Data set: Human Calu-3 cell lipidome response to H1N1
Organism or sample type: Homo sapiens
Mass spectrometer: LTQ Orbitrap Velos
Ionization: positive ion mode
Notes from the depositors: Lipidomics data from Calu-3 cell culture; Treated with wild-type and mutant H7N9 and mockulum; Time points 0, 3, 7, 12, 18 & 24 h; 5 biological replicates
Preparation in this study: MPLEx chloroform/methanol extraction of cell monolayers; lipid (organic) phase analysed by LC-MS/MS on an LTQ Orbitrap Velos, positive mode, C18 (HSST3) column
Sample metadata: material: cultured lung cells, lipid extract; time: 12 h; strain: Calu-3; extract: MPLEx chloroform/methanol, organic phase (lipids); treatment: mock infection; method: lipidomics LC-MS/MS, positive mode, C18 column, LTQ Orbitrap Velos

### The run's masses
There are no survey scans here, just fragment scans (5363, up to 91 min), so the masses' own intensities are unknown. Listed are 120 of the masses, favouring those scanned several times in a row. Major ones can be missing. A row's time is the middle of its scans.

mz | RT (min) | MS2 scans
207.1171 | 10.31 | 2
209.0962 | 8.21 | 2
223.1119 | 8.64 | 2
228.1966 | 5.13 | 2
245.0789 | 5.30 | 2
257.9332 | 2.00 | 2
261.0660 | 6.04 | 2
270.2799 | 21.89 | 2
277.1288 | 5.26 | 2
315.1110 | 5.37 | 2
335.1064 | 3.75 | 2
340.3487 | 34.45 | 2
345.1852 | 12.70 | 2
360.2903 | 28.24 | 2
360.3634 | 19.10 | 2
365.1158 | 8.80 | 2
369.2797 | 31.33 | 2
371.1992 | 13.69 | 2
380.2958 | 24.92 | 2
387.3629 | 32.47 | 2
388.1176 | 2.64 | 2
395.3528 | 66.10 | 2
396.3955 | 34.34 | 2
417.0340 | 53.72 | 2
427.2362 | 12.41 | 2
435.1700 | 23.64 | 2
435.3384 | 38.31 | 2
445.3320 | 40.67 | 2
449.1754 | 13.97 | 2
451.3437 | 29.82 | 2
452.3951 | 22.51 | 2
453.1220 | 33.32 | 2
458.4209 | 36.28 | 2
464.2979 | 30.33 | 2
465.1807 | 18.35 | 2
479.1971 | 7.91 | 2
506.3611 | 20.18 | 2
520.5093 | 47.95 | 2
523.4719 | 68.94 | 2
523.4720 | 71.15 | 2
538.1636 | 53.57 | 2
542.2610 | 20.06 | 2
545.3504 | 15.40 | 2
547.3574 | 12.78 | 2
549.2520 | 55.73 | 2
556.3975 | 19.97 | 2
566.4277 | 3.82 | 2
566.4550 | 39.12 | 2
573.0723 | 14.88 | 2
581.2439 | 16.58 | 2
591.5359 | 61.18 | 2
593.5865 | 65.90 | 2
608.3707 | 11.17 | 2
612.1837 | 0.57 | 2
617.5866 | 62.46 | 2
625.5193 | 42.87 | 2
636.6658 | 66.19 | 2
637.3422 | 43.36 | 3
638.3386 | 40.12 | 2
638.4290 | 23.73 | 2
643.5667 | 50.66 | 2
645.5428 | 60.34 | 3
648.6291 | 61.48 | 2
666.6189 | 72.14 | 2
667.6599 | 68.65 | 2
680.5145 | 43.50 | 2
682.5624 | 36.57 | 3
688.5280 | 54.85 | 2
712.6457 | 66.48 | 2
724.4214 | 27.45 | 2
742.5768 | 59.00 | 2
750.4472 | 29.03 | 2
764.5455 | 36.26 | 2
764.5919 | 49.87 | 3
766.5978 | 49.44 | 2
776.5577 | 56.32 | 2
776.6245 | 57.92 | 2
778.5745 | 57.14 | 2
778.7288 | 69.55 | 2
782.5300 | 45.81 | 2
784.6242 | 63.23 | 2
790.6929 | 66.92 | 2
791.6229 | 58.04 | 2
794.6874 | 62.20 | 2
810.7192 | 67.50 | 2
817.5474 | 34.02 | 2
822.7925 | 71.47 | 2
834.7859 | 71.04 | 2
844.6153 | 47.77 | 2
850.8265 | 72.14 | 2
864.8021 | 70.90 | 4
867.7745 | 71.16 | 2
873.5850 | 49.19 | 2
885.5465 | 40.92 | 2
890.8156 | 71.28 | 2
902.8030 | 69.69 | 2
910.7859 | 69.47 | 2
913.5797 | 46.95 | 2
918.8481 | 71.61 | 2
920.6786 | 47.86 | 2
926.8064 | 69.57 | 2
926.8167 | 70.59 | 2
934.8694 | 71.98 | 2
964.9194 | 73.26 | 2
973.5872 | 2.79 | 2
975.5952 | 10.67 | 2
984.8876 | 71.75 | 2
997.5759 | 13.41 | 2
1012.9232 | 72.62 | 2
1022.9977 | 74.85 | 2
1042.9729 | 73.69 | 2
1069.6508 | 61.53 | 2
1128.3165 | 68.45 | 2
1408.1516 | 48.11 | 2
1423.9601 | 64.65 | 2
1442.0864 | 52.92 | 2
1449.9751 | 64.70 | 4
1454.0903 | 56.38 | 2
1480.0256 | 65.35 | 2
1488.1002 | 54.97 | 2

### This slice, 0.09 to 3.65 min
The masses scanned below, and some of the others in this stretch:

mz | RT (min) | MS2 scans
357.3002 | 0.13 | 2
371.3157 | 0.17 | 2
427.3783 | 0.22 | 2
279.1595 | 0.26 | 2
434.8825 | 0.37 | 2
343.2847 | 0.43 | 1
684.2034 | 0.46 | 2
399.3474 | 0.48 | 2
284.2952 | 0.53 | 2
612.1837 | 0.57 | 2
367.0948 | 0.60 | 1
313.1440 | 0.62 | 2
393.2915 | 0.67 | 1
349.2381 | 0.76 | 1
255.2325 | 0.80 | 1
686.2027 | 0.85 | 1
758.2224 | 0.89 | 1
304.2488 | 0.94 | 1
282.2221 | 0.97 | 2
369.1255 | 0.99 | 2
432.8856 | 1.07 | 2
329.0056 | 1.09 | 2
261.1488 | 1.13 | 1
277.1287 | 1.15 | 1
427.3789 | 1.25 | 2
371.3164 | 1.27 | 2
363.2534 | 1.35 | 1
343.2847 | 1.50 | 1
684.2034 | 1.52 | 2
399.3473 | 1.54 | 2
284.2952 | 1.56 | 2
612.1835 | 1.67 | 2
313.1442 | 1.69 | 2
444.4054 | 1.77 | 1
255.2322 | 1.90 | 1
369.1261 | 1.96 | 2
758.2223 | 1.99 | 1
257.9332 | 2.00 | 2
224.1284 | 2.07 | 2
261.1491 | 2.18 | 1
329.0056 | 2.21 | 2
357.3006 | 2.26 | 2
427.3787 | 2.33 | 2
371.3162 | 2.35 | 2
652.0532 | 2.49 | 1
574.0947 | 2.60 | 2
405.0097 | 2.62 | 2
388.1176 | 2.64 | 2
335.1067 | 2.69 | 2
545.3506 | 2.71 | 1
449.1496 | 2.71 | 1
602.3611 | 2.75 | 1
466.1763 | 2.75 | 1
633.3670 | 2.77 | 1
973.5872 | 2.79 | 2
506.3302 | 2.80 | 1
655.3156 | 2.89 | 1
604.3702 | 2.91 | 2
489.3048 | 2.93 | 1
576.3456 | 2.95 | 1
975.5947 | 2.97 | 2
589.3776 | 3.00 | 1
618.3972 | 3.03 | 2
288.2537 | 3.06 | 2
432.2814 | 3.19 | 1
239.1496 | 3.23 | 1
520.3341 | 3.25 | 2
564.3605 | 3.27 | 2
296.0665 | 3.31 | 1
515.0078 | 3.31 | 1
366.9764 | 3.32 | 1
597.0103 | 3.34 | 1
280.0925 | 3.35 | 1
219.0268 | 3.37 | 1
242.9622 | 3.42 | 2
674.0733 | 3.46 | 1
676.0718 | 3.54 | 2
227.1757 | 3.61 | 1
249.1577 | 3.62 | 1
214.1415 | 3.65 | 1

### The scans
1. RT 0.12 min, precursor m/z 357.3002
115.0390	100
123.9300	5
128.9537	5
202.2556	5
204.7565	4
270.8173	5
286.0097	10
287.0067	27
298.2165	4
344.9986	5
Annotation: Ion C21H41O4+, likely [M+H]+ of C21H40O4; structure open. Confidence 0.90. Likely class: Fatty Acyls. A better scan would help confirm this.
Assigned peaks: 115.0390 = C5H7O3+

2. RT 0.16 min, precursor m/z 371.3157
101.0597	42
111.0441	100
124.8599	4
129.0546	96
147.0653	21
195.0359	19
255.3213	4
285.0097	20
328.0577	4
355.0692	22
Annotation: Best ion formula, uncertain: C22H43O4+. This spectrum alone may not be enough to confirm it. Confidence 0.71.
Assigned peaks: 147.0653 = C6H11O4+; 129.0546 = C6H9O3+; 111.0441 = C6H7O2+; 101.0597 = C5H9O2+

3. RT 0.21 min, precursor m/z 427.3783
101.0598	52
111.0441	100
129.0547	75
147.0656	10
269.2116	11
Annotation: Ion C26H51O4+, likely [M+H]+ of C26H50O4; structure open. Confidence 0.99. Likely class: Fatty Acyls.
Assigned peaks: 269.2116 = C16H29O3+; 147.0656 = C6H11O4+; 129.0547 = C6H9O3+; 111.0441 = C6H7O2+; 101.0598 = C5H9O2+
Chance of each structure for C26H50O4 [M+H]+: 0.21 bis(8-methylnonyl) hexanedioate, CC(C)CCCCCCCOC(=O)CCCCC(=O)OCCCCCCCC(C)C; 0.08 didecyl hexanedioate, CCCCCCCCCCOC(=O)CCCCC(=O)OCCCCCCCCCC; 0.03 bis(5-methyl-2-propan-2-ylhexyl) hexanedioate, CC(C)CCC(COC(=O)CCCCC(=O)OCC(CCC(C)C)C(C)C)C(C)C; 0.68 none of these

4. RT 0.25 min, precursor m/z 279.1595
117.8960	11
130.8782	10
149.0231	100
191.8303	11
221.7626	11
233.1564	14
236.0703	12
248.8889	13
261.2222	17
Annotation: Ion C16H23O4+, likely [M+H]+ of C16H22O4; structure open. Confidence 0.89. Likely class: Benzene and substituted derivatives.
Assigned peaks: 149.0231 = C8H5O3+
Chance of each structure for C16H22O4 [M+H]+: 0.18 Octyl hydrogen phthalate, CCCCCCCCOC(=O)c1ccccc1C(=O)O; 0.05 Dibutyl phthalate, CCCCOC(=O)c1ccccc1C(=O)OCCCC; 0.05 Diisobutyl phthalate, CC(C)COC(=O)c1ccccc1C(=O)OCC(C)C; 0.72 none of these

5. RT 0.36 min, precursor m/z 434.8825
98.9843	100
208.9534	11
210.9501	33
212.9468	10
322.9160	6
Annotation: Reads as inorganic or metal-containing ion. Confidence 0.80.

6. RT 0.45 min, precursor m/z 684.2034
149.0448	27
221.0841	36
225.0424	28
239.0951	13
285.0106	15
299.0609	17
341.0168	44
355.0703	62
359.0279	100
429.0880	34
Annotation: Reads as siloxane background ion. Confidence 0.95.

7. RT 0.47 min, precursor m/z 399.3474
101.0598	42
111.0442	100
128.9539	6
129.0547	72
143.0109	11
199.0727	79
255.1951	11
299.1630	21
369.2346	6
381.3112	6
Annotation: Ion C24H47O4+, likely [M+H]+ of C24H46O4; structure open. Confidence 0.97. Likely class: Fatty Acyls.
Assigned peaks: 255.1951 = C15H27O3+; 129.0547 = C6H9O3+; 111.0442 = C6H7O2+; 101.0598 = C5H9O2+
Chance of each structure for C24H46O4 [M+H]+: 0.13 bis(7-methyloctyl) hexanedioate, CC(C)CCCCCCOC(=O)CCCCC(=O)OCCCCCCC(C)C; 0.05 bis(3,5,5-trimethylhexyl) hexanedioate, CC(CCOC(=O)CCCCC(=O)OCCC(C)CC(C)(C)C)CC(C)(C)C; 0.04 dinonyl hexanedioate, CCCCCCCCCOC(=O)CCCCC(=O)OCCCCCCCCC; 0.78 none of these

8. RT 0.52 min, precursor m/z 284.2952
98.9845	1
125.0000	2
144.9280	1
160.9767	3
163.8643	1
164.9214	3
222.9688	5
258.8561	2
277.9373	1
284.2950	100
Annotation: Reads as inorganic or metal-containing ion. Confidence 0.80.

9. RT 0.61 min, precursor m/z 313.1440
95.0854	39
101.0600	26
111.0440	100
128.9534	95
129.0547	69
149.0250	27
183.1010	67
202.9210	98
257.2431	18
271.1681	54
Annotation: Best ion formula, uncertain: C19H21O4+. A better scan would help confirm this.

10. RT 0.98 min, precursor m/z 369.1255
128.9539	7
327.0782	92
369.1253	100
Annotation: Likely 2-Isopropylphenyl diphenyl phosphate, CC(C)c1ccccc1OP(=O)(Oc1ccccc1)Oc1ccccc1 (C21H21O4P, [M+H]+). A better scan would help confirm this. Confidence 0.71.
Assigned peaks: 369.1253 = C21H22O4P+ precursor; 327.0782 = C18H16O4P+ (C3H6 lost)
Chance of each structure for C21H21O4P [M+H]+: 0.71 2-Isopropylphenyl diphenyl phosphate, CC(C)c1ccccc1OP(=O)(Oc1ccccc1)Oc1ccccc1; 0.29 none of these

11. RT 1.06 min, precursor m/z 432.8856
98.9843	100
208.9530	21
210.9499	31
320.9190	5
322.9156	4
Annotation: Reads as inorganic or metal-containing ion. Confidence 0.80.

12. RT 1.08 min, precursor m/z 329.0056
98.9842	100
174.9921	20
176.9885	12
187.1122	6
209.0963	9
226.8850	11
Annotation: Reads as inorganic or metal-containing ion. Confidence 0.80.

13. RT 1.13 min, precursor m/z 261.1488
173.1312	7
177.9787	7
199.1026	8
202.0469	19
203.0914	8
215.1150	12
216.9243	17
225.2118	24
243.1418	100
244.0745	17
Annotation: Best ion formula, uncertain: C16H21O3+. Another ion of the same compound would help confirm this.

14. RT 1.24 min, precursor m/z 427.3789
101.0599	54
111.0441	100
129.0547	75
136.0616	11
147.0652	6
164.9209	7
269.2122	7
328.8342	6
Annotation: Ion C26H51O4+, likely [M+H]+ of C26H50O4; structure open. Confidence 0.98. Likely class: Fatty Acyls.
Assigned peaks: 269.2122 = C16H29O3+; 147.0652 = C6H11O4+; 129.0547 = C6H9O3+; 111.0441 = C6H7O2+; 101.0599 = C5H9O2+
Chance of each structure for C26H50O4 [M+H]+: 0.21 bis(8-methylnonyl) hexanedioate, CC(C)CCCCCCCOC(=O)CCCCC(=O)OCCCCCCCC(C)C; 0.08 didecyl hexanedioate, CCCCCCCCCCOC(=O)CCCCC(=O)OCCCCCCCCCC; 0.03 bis(5-methyl-2-propan-2-ylhexyl) hexanedioate, CC(C)CCC(COC(=O)CCCCC(=O)OCC(CCC(C)C)C(C)C)C(C)C; 0.68 none of these

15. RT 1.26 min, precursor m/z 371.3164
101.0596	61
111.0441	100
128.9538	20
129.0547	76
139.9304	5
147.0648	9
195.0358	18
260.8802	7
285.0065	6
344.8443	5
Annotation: Tentatively Di(2-ethylhexyl) adipate, CCCCC(CC)COC(=O)CCCCC(=O)OCC(CC)CCCC or a related isomer (C22H42O4, [M+H]+). Confidence 0.65.
Assigned peaks: 147.0648 = C6H11O4+; 129.0547 = C6H9O3+; 111.0441 = C6H7O2+; 101.0596 = C5H9O2+
Chance of each structure for C22H42O4 [M+H]+: 0.36 Di(2-ethylhexyl) adipate, CCCCC(CC)COC(=O)CCCCC(=O)OCC(CC)CCCC; 0.05 Dioctyl adipate, CCCCCCCCOC(=O)CCCCC(=O)OCCCCCCCC; 0.59 none of these

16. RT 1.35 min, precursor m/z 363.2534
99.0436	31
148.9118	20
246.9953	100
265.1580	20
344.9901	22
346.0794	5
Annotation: Best ion formula, uncertain: C22H35O4+. Much of the strong signal is not assigned to this ion.

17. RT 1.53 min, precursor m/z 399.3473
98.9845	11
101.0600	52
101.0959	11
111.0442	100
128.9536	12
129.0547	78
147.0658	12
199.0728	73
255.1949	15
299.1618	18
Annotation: Ion C24H47O4+, likely [M+H]+ of C24H46O4; structure open. Confidence 0.97.
Assigned peaks: 255.1949 = C15H27O3+; 147.0658 = C6H11O4+; 129.0547 = C6H9O3+; 111.0442 = C6H7O2+; 101.0959 = C6H13O+; 101.0600 = C5H9O2+
Chance of each structure for C24H46O4 [M+H]+: 0.13 bis(7-methyloctyl) hexanedioate, CC(C)CCCCCCOC(=O)CCCCC(=O)OCCCCCCC(C)C; 0.05 bis(3,5,5-trimethylhexyl) hexanedioate, CC(CCOC(=O)CCCCC(=O)OCCC(C)CC(C)(C)C)CC(C)(C)C; 0.04 dinonyl hexanedioate, CCCCCCCCCOC(=O)CCCCC(=O)OCCCCCCCCC; 0.78 none of these

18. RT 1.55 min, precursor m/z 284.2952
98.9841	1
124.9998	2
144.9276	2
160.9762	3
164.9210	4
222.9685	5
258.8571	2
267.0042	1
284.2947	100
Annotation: Reads as inorganic or metal-containing ion. Confidence 0.80.

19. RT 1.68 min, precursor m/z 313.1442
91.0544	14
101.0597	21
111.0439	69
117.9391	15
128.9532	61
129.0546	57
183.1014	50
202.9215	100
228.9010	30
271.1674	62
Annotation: Best ion formula, uncertain: C19H21O4+. A better scan would help confirm this.

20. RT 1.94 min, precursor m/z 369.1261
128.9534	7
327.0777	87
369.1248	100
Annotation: Tentatively 2-Isopropylphenyl diphenyl phosphate, CC(C)c1ccccc1OP(=O)(Oc1ccccc1)Oc1ccccc1 or a related isomer (C21H21O4P, [M+H]+). A better scan would help confirm this. Confidence 0.67.
Assigned peaks: 369.1248 = C21H22O4P+ precursor; 327.0777 = C18H16O4P+ (C3H6 lost)
Chance of each structure for C21H21O4P [M+H]+: 0.11 2-Isopropylphenyl diphenyl phosphate, CC(C)c1ccccc1OP(=O)(Oc1ccccc1)Oc1ccccc1; 0.89 none of these

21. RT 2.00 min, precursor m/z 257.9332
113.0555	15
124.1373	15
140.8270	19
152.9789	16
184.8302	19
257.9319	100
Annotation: Reads as inorganic or metal-containing ion. Confidence 0.65.

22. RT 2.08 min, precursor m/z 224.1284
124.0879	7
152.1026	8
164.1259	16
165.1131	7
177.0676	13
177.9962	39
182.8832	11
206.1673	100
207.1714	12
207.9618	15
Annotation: Ion formula C12H18NO3+; adduct and structure open. A better scan would help confirm this. Much of the strong signal is not assigned to this ion.

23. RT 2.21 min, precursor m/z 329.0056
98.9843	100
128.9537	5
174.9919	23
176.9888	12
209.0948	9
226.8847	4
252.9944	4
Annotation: Reads as inorganic or metal-containing ion. Confidence 0.80.

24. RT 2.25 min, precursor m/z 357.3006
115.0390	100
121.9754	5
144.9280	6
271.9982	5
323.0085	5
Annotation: Best ion formula, uncertain: C21H41O4+. Confidence 0.90. Likely class: Fatty Acyls.
Assigned peaks: 115.0390 = C5H7O3+

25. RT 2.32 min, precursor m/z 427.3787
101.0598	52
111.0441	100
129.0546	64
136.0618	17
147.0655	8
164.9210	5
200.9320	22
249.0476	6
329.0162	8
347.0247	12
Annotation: Ion C26H51O4+, likely [M+H]+ of C26H50O4; structure open. A better scan would help confirm this. Confidence 0.83.
Assigned peaks: 147.0655 = C6H11O4+; 129.0546 = C6H9O3+; 111.0441 = C6H7O2+; 101.0598 = C5H9O2+

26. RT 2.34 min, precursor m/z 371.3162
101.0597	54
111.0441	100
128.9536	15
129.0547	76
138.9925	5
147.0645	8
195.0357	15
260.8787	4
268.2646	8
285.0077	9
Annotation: Likely Di(2-ethylhexyl) adipate, CCCCC(CC)COC(=O)CCCCC(=O)OCC(CC)CCCC (C22H42O4, [M+H]+). Confidence 0.70. Likely class: Fatty Acyls. A better scan would help confirm this.
Assigned peaks: 147.0645 = C6H11O4+; 129.0547 = C6H9O3+; 111.0441 = C6H7O2+; 101.0597 = C5H9O2+
Chance of each structure for C22H42O4 [M+H]+: 0.70 Di(2-ethylhexyl) adipate, CCCCC(CC)COC(=O)CCCCC(=O)OCC(CC)CCCC; 0.06 Dioctyl adipate, CCCCCCCCOC(=O)CCCCC(=O)OCCCCCCCC; 0.24 none of these

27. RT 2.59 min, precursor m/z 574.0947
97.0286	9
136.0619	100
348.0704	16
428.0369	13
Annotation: Ion C16H26N5O14P2+, likely [M+H]+ of C16H25N5O14P2; structure open. Confidence 1.00. Likely class: Purine nucleotides.
Assigned peaks: 428.0369 = C10H16N5O10P2+; 136.0619 = C5H6N5+; 97.0286 = C5H5O2+
Chance of each structure for C16H25N5O14P2 [M+H]+: 0.17 CC1OC(OP(=O)(O)OP(=O)(O)OCC2OC(n3cnc4c(N)ncnc43)C(O)C2O)C(O)C(O)C1O; 0.04 CC(OP(=O)(OCC1OC(n2cnc3c(N)ncnc32)C(O)C1O)OP(=O)(O)O)C(O)C(O)C(O)C=O; 0.79 none of these

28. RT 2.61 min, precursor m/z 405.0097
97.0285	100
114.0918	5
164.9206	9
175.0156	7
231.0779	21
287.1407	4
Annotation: Likely Uridine 5'-diphosphate, O=c1ccn(C2OC(COP(=O)(O)OP(=O)(O)O)C(O)C2O)c(=O)[nH]1 (C9H14N2O12P2, [M+H]+). Confidence 0.73. Likely class: Pyrimidine nucleotides.
Assigned peaks: 175.0156 = C6H8O4P+; 114.0918 = C6H12NO+; 97.0285 = C5H5O2+
Chance of each structure for C9H14N2O12P2 [M+H]+: 0.73 Uridine 5'-diphosphate, O=c1ccn(C2OC(COP(=O)(O)OP(=O)(O)O)C(O)C2O)c(=O)[nH]1; 0.27 none of these

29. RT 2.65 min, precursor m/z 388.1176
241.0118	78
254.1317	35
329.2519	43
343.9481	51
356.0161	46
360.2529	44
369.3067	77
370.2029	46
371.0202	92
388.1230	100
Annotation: Ion formula C15H22N3O7S+; adduct and structure open. A better scan would help confirm this.

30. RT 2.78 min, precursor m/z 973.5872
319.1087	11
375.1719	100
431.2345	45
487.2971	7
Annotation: Best ion formula, uncertain: C58H87O8P2+. Confidence 0.83.
Assigned peaks: 375.1719 = C21H28O4P+

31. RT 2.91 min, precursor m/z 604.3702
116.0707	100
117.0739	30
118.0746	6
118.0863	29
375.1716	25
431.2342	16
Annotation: Small ions: 118.0863 C5H12NO2+, 116.0707 C5H10NO2+. Formula: undetermined. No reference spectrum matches.

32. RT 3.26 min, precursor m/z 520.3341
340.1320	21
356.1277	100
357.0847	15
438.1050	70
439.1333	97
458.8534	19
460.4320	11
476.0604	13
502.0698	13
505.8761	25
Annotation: Ion formula C22H50NO12+; adduct and structure open. A better scan would help confirm this. Much of the strong signal is not assigned to this ion.

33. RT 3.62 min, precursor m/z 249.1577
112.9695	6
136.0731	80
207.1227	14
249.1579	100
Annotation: Ion formula C12H22N2NaO2+; adduct and structure open. Confidence 0.92.
Assigned peaks: 249.1579 = C12H22N2NaO2+ precursor; 136.0731 = C6H11NNaO+

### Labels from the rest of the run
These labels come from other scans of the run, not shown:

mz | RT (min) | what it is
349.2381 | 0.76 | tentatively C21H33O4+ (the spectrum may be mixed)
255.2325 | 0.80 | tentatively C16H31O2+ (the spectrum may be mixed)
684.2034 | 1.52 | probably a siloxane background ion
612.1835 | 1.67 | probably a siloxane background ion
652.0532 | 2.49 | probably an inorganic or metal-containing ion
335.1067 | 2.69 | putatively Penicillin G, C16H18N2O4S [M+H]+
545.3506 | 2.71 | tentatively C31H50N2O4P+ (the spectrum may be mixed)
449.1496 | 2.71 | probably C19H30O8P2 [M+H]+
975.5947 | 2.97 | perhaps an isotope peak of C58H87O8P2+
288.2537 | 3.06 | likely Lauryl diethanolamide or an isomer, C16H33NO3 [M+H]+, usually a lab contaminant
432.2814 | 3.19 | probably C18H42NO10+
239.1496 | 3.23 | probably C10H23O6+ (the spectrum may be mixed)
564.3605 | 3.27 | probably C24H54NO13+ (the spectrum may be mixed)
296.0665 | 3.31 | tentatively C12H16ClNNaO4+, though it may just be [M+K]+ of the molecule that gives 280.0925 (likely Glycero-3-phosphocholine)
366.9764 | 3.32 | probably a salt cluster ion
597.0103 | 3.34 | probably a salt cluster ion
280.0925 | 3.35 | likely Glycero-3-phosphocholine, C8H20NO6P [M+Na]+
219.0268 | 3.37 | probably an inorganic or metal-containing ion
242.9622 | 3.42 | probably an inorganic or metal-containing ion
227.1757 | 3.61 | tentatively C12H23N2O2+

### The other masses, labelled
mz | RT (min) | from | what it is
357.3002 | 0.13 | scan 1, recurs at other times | probably C21H40O4 [M+H]+ (perhaps background, or a peak's tail)
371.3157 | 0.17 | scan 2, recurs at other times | tentatively C22H43O4+ (perhaps background, or a peak's tail)
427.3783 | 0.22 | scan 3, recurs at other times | probably C26H50O4 [M+H]+ (perhaps background, or a peak's tail)
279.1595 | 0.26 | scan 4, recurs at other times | probably C16H22O4 [M+H]+ (perhaps background, or a peak's tail)
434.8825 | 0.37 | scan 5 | probably an inorganic or metal-containing ion
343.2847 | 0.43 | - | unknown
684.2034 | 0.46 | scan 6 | probably a siloxane background ion
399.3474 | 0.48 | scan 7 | probably C24H46O4 [M+H]+
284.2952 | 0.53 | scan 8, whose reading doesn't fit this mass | unknown
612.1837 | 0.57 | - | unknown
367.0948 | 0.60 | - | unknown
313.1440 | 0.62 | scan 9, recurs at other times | tentatively C19H21O4+ (perhaps background, or a peak's tail)
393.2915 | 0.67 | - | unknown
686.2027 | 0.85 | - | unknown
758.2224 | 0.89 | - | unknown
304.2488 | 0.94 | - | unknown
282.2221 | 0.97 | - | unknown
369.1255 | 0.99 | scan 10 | likely 2-Isopropylphenyl diphenyl phosphate, C21H21O4P [M+H]+, usually a lab contaminant
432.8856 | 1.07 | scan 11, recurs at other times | probably an inorganic or metal-containing ion (perhaps background, or a peak's tail)
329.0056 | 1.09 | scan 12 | probably an inorganic or metal-containing ion
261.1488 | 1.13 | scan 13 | tentatively C16H21O3+
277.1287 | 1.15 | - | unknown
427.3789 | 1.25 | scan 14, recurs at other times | probably C26H50O4 [M+H]+ (perhaps background, or a peak's tail)
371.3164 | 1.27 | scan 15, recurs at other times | tentatively Di(2-ethylhexyl) adipate or an isomer, C22H42O4 [M+H]+, usually a lab contaminant (perhaps background, or a peak's tail)
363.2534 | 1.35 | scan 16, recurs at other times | tentatively C22H35O4+ (the spectrum may be mixed) (perhaps background, or a peak's tail)
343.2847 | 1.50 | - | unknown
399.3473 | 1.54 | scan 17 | probably C24H46O4 [M+H]+
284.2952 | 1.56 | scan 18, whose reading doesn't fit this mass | unknown
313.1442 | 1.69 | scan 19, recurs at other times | tentatively C19H21O4+ (perhaps background, or a peak's tail)
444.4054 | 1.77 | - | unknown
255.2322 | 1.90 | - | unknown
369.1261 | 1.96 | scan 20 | tentatively 2-Isopropylphenyl diphenyl phosphate or an isomer, C21H21O4P [M+H]+, usually a lab contaminant
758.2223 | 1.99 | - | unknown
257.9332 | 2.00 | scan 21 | probably an inorganic or metal-containing ion
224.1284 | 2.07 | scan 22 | probably C12H18NO3+ (the spectrum may be mixed)
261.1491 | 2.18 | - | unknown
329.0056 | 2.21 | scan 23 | probably an inorganic or metal-containing ion
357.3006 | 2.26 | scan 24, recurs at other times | tentatively C21H41O4+ (perhaps background, or a peak's tail)
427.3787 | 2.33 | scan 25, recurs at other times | probably C26H50O4 [M+H]+ (perhaps background, or a peak's tail)
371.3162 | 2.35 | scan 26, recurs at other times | likely Di(2-ethylhexyl) adipate, C22H42O4 [M+H]+, usually a lab contaminant (perhaps background, or a peak's tail)
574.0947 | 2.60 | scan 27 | probably C16H25N5O14P2 [M+H]+
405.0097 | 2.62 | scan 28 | likely Uridine 5'-diphosphate, C9H14N2O12P2 [M+H]+
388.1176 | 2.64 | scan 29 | probably C15H22N3O7S+
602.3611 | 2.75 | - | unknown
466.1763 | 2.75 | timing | probably [M+NH4]+ of the molecule that gives 449.1496 (C19H30O8P2)
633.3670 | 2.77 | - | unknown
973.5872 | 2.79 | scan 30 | tentatively C58H87O8P2+
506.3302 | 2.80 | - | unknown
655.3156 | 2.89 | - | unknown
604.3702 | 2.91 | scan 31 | unknown
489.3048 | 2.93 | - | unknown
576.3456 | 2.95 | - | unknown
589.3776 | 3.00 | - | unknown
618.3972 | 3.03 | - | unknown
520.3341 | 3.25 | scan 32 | probably C22H50NO12+ (the spectrum may be mixed)
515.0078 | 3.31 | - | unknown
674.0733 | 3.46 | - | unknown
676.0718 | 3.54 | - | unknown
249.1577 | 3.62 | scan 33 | C12H22N2NaO2+
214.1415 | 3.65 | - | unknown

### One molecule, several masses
- At 2.71 min, 2 masses probably come from one molecule, C19H30O8P2: 449.1496 [M+H]+ and 466.1763 [M+NH4]+.